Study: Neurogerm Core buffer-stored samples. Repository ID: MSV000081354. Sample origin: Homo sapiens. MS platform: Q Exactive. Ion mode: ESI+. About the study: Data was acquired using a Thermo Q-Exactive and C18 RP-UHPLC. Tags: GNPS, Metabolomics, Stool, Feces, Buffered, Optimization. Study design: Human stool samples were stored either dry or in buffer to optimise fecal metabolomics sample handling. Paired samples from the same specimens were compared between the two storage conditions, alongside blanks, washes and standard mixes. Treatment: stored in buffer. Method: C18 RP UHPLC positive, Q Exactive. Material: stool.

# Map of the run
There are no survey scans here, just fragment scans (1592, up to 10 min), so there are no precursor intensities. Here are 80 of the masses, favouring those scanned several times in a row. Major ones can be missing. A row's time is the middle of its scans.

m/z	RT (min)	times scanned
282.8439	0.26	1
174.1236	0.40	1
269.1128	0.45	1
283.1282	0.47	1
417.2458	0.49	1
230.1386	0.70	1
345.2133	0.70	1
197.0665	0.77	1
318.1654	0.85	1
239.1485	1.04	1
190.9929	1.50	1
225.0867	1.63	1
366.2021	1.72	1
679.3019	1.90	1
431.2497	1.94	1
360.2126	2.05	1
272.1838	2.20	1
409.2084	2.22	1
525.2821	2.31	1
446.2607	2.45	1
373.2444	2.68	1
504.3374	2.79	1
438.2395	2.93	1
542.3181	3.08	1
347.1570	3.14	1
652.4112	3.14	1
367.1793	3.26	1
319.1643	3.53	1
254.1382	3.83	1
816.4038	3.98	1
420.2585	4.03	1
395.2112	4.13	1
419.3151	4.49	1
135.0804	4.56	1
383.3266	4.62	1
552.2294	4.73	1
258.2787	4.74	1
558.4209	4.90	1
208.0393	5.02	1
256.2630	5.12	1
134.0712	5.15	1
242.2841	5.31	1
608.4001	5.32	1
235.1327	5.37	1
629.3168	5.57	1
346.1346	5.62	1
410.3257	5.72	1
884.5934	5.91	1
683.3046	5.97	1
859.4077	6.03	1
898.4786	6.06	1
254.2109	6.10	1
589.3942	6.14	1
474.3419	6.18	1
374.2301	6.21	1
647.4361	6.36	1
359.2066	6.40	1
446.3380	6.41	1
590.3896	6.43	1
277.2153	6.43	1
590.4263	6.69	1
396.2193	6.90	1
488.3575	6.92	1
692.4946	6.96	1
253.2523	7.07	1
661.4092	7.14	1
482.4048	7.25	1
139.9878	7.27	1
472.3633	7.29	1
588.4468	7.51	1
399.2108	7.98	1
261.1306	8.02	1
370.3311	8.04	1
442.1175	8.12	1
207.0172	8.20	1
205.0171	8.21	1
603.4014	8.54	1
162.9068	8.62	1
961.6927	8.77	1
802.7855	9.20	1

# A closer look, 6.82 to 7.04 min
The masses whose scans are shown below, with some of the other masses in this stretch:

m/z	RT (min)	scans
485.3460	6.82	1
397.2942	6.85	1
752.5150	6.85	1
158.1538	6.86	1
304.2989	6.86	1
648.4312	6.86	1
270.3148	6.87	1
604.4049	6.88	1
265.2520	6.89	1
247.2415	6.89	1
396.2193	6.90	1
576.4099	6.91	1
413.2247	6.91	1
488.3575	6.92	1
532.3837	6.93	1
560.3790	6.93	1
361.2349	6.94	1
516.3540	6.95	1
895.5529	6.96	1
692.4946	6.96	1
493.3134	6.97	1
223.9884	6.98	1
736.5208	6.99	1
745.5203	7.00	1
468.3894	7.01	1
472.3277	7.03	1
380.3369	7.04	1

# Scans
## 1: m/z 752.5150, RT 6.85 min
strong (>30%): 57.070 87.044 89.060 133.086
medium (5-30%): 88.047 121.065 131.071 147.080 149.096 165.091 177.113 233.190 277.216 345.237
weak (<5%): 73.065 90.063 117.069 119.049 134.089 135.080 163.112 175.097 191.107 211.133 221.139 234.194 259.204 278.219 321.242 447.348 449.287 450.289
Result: Likely CC(C)(C)CC(C)(C)c1ccc(OCCOCCOCCOCCOCCOCCOCCOCCOCCOCCOCCOCCO)cc1 (C38H70O13, [M+NH4]+). Estimated probability 0.74. Likely class: Benzene and substituted derivatives.
Candidates for C38H70O13 [M+NH4]+, with the chance of each: CC(C)(C)CC(C)(C)c1ccc(OCCOCCOCCOCCOCCOCCOCCOCCOCCOCCOCCOCCO)cc1: 0.74; CCCCCCCCc1ccc(OCCOCCOCCOCCOCCOCCOCCOCCOCCOCCOCCOCCO)cc1: 0.04; none of these: 0.22
Peak formulas, by exact mass: m/z 57.070 C4H9+ (piece *C(C)(C)C); m/z 87.044 C4H7O2+; m/z 89.060 C4H9O2+ (piece *CCOCCO); m/z 121.065 C8H9O+; m/z 131.071 C6H11O3+; m/z 133.086 C6H13O3+ (piece *CCOCCOCCO); m/z 147.080 C10H11O+; m/z 149.096 C10H13O+; m/z 165.091 C10H13O2+; m/z 177.113 C8H17O4+ (piece *CCOCCOCCOCCO); m/z 233.190 C16H25O+ (piece *CCOc1ccc(C(C)(C)CC(C)(C)C)cc1); m/z 277.216 C18H29O2+ (piece *CCOCCOc1ccc(C(C)(C)CC(C)(C)C)cc1)

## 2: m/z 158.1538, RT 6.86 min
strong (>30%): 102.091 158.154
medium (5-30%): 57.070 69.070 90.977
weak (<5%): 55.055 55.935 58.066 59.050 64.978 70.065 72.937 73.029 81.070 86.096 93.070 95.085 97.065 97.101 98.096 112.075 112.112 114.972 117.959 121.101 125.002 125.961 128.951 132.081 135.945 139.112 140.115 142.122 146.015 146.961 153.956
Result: Likely formula C9H19NO ([M+H]+, ion C9H20NO+). Estimated probability 0.85.
Peak formulas, by exact mass: m/z 57.070 C4H9+; m/z 58.066 C3H8N+; m/z 69.070 C5H9+; m/z 86.096 C5H12N+; m/z 102.091 C5H12NO+; m/z 112.112 C7H14N+; m/z 158.154 precursor

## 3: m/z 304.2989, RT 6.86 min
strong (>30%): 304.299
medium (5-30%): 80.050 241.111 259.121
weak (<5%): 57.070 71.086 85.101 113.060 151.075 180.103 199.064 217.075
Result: [M]+ of C21H38N; probably Cetylpyridinium, CCCCCCCCCCCCCCCC[n+]1ccccc1 or a near isomer. Estimated probability 0.72.
Peak formulas, by exact mass: m/z 57.070 C4H9+; m/z 71.086 C5H11+; m/z 80.050 C5H6N+; m/z 304.299 precursor

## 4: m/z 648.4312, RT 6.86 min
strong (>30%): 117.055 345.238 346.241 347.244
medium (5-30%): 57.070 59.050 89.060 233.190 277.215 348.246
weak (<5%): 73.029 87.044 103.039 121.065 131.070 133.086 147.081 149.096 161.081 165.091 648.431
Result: The ion is C33H62NO11+. This scan alone may not settle the call. Much of the strong signal is not assigned to this ion.

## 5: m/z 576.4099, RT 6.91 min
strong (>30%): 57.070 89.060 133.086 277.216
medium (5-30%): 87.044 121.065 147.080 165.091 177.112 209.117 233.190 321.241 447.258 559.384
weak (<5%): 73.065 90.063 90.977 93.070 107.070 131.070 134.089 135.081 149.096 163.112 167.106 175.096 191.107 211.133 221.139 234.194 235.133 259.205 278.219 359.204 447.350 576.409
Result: [M+NH4]+ of C30H54O9; best candidate, uncertain: Anapoe-X-114, CC(C)(C)CC(C)(C)c1ccc(OCCOCCOCCOCCOCCOCCOCCOCCO)cc1. Estimated probability 0.54.
Candidates for C30H54O9 [M+NH4]+, with the chance of each: Anapoe-X-114, CC(C)(C)CC(C)(C)c1ccc(OCCOCCOCCOCCOCCOCCOCCOCCO)cc1: 0.54; CCCCCCCCc1ccc(OCCOCCOCCOCCOCCOCCOCCOCCO)cc1: 0.11; none of these: 0.35
Peak formulas, by exact mass: m/z 57.070 C4H9+; m/z 87.044 C4H7O2+; m/z 89.060 C4H9O2+; m/z 121.065 C8H9O+; m/z 131.070 C6H11O3+; m/z 133.086 C6H13O3+; m/z 147.080 C10H11O+; m/z 165.091 C10H13O2+; m/z 177.112 C8H17O4+; m/z 209.117 C12H17O3+; m/z 233.190 C16H25O+; m/z 277.216 C18H29O2+; m/z 447.258 C22H39O9+; m/z 559.384 C30H55O9+; m/z 576.409 precursor

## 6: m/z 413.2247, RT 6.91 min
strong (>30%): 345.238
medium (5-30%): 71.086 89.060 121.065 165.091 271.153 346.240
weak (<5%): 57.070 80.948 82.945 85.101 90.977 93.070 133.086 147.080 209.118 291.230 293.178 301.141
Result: Small ions: 121.065 C8H9O+, 89.060 C4H9O2+, 71.086 C5H11+.

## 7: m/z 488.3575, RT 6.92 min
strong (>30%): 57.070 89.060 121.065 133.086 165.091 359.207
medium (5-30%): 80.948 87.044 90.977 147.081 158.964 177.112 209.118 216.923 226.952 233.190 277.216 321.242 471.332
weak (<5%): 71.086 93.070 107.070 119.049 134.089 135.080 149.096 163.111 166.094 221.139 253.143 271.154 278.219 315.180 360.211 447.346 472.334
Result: Likely CC(C)(C)CC(C)(C)c1ccc(OCCOCCOCCOCCOCCOCCO)cc1 (C26H46O7, [M+NH4]+). Estimated probability 0.78.
Candidates for C26H46O7 [M+NH4]+, with the chance of each: CC(C)(C)CC(C)(C)c1ccc(OCCOCCOCCOCCOCCOCCO)cc1: 0.78; none of these: 0.22
Peak formulas, by exact mass: m/z 57.070 C4H9+ (piece *C(C)(C)C); m/z 87.044 C4H7O2+; m/z 93.070 C7H9+; m/z 121.065 C8H9O+; m/z 147.081 C10H11O+; m/z 165.091 C10H13O2+; m/z 209.118 C12H17O3+; m/z 233.190 C16H25O+ (piece *CCOc1ccc(C(C)(C)CC(C)(C)C)cc1); m/z 271.154 C14H23O5+; m/z 359.207 C18H31O7+ (piece *c1ccc(OCCOCCOCCOCCOCCOCCO)cc1); m/z 471.332 C26H47O7+

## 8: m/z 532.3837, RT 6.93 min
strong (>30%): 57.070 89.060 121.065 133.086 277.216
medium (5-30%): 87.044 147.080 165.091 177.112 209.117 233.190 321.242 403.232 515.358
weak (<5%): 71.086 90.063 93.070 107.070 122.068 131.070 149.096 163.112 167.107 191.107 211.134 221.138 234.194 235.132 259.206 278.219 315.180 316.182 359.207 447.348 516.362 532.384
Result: Likely CC(C)(C)CC(C)(C)c1ccc(OCCOCCOCCOCCOCCOCCOCCO)cc1 (C28H50O8, [M+NH4]+). Estimated probability 0.77.
Candidates for C28H50O8 [M+NH4]+, with the chance of each: CC(C)(C)CC(C)(C)c1ccc(OCCOCCOCCOCCOCCOCCOCCO)cc1: 0.77; none of these: 0.23
Peak formulas, by exact mass: m/z 57.070 C4H9+ (piece *C(C)(C)C); m/z 87.044 C4H7O2+; m/z 121.065 C8H9O+; m/z 147.080 C10H11O+; m/z 149.096 C10H13O+; m/z 165.091 C10H13O2+; m/z 209.117 C12H17O3+; m/z 233.190 C16H25O+ (piece *CCOc1ccc(C(C)(C)CC(C)(C)C)cc1); m/z 277.216 C18H29O2+ (piece *CCOCCOc1ccc(C(C)(C)CC(C)(C)C)cc1); m/z 403.232 C20H35O8+ (piece *c1ccc(OCCOCCOCCOCCOCCOCCOCCO)cc1); m/z 515.358 C28H51O8+; m/z 532.384 precursor

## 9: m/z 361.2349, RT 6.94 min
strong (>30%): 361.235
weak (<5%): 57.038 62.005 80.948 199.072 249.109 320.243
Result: Likely formula C20H34O4 ([M+Na]+, ion C20H34NaO4+).

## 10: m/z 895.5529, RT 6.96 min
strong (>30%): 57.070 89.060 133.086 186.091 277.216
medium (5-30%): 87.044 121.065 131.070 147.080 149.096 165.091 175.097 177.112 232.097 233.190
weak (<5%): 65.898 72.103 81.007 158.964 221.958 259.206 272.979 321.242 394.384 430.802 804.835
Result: Small ions: 149.096 C10H13O+, 133.086 C6H13O3+, 131.070 C6H11O3+, 121.065 C8H9O+, 89.060 C4H9O2+, 87.044 C4H7O2+, 57.070 C4H9+. Commonly read as 133.086 (polyethylene glycol unit), 89.060 (polyethylene glycol unit), though other structures fit.

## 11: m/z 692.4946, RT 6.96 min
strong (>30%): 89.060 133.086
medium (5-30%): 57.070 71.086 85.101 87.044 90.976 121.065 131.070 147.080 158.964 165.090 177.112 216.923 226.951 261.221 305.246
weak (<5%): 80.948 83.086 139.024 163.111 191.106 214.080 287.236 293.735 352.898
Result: Likely formula C36H66O11 ([M+NH4]+, ion C36H70NO11+). Estimated probability 0.93. Likely class: Phenol ethers.
Candidates for C36H66O11 [M+NH4]+, with the chance of each: CCCCCCCCCCc1ccc(OCCOCCOCCOCCOCCOCCOCCOCCOCCOCCO)cc1 (in silico): 0.11; CCCCCCCCCCc1ccccc1OCCOCCOCCOCCOCCOCCOCCOCCOCCOCCO: 0.07; none of these: 0.82
Peak formulas, by exact mass: m/z 57.070 C4H9+; m/z 71.086 C5H11+; m/z 85.101 C6H13+; m/z 87.044 C4H7O2+; m/z 89.060 C4H9O2+; m/z 121.065 C8H9O+; m/z 131.070 C6H11O3+; m/z 133.086 C6H13O3+; m/z 147.080 C10H11O+; m/z 165.090 C10H13O2+; m/z 177.112 C8H17O4+; m/z 261.221 C18H29O+; m/z 305.246 C20H33O2+

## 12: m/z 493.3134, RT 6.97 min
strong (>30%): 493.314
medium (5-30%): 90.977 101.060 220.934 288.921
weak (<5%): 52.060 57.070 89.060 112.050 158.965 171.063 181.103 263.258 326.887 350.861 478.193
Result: Appears at about the same time as scan 7, and together they fit one molecule, C26H46O7, as [M+NH4]+ there and [M+Na]+ here. The ion is then C26H46NaO7+.

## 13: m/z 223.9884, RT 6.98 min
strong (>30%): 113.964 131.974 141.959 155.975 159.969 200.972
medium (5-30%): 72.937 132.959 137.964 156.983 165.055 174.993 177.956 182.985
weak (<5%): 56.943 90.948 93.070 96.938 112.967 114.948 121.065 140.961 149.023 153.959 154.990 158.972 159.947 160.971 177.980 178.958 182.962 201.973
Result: Likely inorganic or metal-containing ion. Estimated probability 0.80.

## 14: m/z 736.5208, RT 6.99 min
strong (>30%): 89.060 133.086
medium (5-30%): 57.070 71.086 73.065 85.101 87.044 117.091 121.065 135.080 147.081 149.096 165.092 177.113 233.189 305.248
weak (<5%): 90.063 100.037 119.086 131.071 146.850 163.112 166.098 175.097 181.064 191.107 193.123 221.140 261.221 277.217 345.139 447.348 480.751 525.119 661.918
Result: Tentative composition C38H74NO12+. Estimated probability 0.57.
Candidates for C38H70O12 [M+NH4]+, with the chance of each: CCOCCOCCOCCOCCOCCOCCOCCOCCOCCOCCOCCOc1ccc(C(C)(C)CC(C)(C)C)cc1 (in silico): 0.17; none of these: 0.83
Peak formulas, by exact mass: m/z 57.070 C4H9+; m/z 71.086 C5H11+; m/z 73.065 C4H9O+; m/z 85.101 C6H13+; m/z 87.044 C4H7O2+; m/z 89.060 C4H9O2+; m/z 117.091 C6H13O2+; m/z 121.065 C8H9O+; m/z 131.071 C6H11O3+; m/z 133.086 C6H13O3+; m/z 135.080 C9H11O+; m/z 147.081 C10H11O+; m/z 149.096 C10H13O+; m/z 165.092 C10H13O2+; m/z 177.113 C8H17O4+; m/z 277.217 C18H29O2+; m/z 305.248 C20H33O2+

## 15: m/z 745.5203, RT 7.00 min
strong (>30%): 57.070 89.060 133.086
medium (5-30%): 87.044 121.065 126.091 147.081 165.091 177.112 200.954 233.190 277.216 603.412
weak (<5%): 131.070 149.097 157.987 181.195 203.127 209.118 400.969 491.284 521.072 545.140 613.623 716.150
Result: Small ions: 133.086 C6H13O3+, 126.091 C7H12NO+, 121.065 C8H9O+, 89.060 C4H9O2+, 87.044 C4H7O2+, 57.070 C4H9+. Commonly read as 133.086 (polyethylene glycol unit), 89.060 (polyethylene glycol unit), though other structures fit.

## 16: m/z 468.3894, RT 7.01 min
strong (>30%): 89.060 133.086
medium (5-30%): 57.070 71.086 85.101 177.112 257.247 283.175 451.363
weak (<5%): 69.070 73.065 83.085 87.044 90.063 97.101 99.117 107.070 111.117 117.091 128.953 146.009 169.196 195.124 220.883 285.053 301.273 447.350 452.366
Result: Tentatively Hexaethylene glycol monododecyl ether, CCCCCCCCCCCCOCCOCCOCCOCCOCCOCCO or a related isomer (C24H50O7, [M+NH4]+). Estimated probability 0.57. Likely class: Organooxygen compounds.
Peak formulas, by exact mass: m/z 57.070 C4H9+; m/z 71.086 C5H11+; m/z 73.065 C4H9O+; m/z 85.101 C6H13+; m/z 87.044 C4H7O2+; m/z 97.101 C7H13+; m/z 257.247 C16H33O2+; m/z 283.175 C12H27O7+; m/z 451.363 C24H51O7+

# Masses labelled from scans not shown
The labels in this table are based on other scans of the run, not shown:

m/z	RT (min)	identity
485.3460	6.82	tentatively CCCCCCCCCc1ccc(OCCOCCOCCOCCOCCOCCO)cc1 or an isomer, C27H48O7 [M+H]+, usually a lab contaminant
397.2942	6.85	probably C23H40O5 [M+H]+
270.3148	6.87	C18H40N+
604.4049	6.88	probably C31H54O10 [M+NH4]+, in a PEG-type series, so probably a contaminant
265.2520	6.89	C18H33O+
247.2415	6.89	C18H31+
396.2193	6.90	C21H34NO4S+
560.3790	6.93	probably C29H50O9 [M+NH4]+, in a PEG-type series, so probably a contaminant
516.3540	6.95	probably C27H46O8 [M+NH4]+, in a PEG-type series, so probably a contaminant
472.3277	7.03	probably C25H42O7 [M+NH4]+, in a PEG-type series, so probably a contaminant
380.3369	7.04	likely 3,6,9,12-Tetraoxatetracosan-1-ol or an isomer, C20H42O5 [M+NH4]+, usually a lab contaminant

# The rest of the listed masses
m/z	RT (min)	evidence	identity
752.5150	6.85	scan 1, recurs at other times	likely CC(C)(C)CC(C)(C)c1ccc(OCCOCCOCCOCCOCCOCCOCCOCCOCCOCCOCCOCCO)cc1, C38H70O13 [M+NH4]+, usually a lab contaminant (perhaps background, or a peak's tail)
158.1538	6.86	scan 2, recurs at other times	probably C9H19NO [M+H]+ (perhaps background, or a peak's tail)
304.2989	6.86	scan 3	likely Cetylpyridinium or an isomer, C21H38N [M]+, usually a lab contaminant
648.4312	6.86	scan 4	probably C33H62NO11+ (the spectrum may be mixed), in a PEG-type series, so probably a contaminant
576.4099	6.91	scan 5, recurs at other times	tentatively Anapoe-X-114, C30H54O9 [M+NH4]+, usually a lab contaminant (perhaps background, or a peak's tail)
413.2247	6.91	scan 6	unassigned
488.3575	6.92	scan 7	likely CC(C)(C)CC(C)(C)c1ccc(OCCOCCOCCOCCOCCOCCO)cc1, C26H46O7 [M+NH4]+, usually a lab contaminant
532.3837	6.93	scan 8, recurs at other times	likely CC(C)(C)CC(C)(C)c1ccc(OCCOCCOCCOCCOCCOCCOCCO)cc1, C28H50O8 [M+NH4]+, usually a lab contaminant (perhaps background, or a peak's tail)
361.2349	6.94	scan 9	probably C20H34O4 [M+Na]+
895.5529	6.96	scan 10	unassigned
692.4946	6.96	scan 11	probably C36H66O11 [M+NH4]+, in a PEG-type series, so probably a contaminant
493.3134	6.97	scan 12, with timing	probably [M+Na]+ of the molecule that gives 488.3575 (C26H46O7), usually a lab contaminant
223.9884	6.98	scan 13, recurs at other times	probably an inorganic or metal-containing ion (perhaps background, or a peak's tail)
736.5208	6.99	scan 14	tentatively C38H74NO12+, in a PEG-type series, so probably a contaminant
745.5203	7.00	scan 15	unassigned
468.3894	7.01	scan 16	tentatively Hexaethylene glycol monododecyl ether or an isomer, C24H50O7 [M+NH4]+, usually a lab contaminant

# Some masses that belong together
- At 6.92 min, 2 masses probably come from one molecule, likely CC(C)(C)CC(C)(C)c1ccc(OCCOCCOCCOCCOCCOCCO)cc1 (C26H46O7), usually a lab contaminant: 488.3575 [M+NH4]+ and 493.3134 [M+Na]+.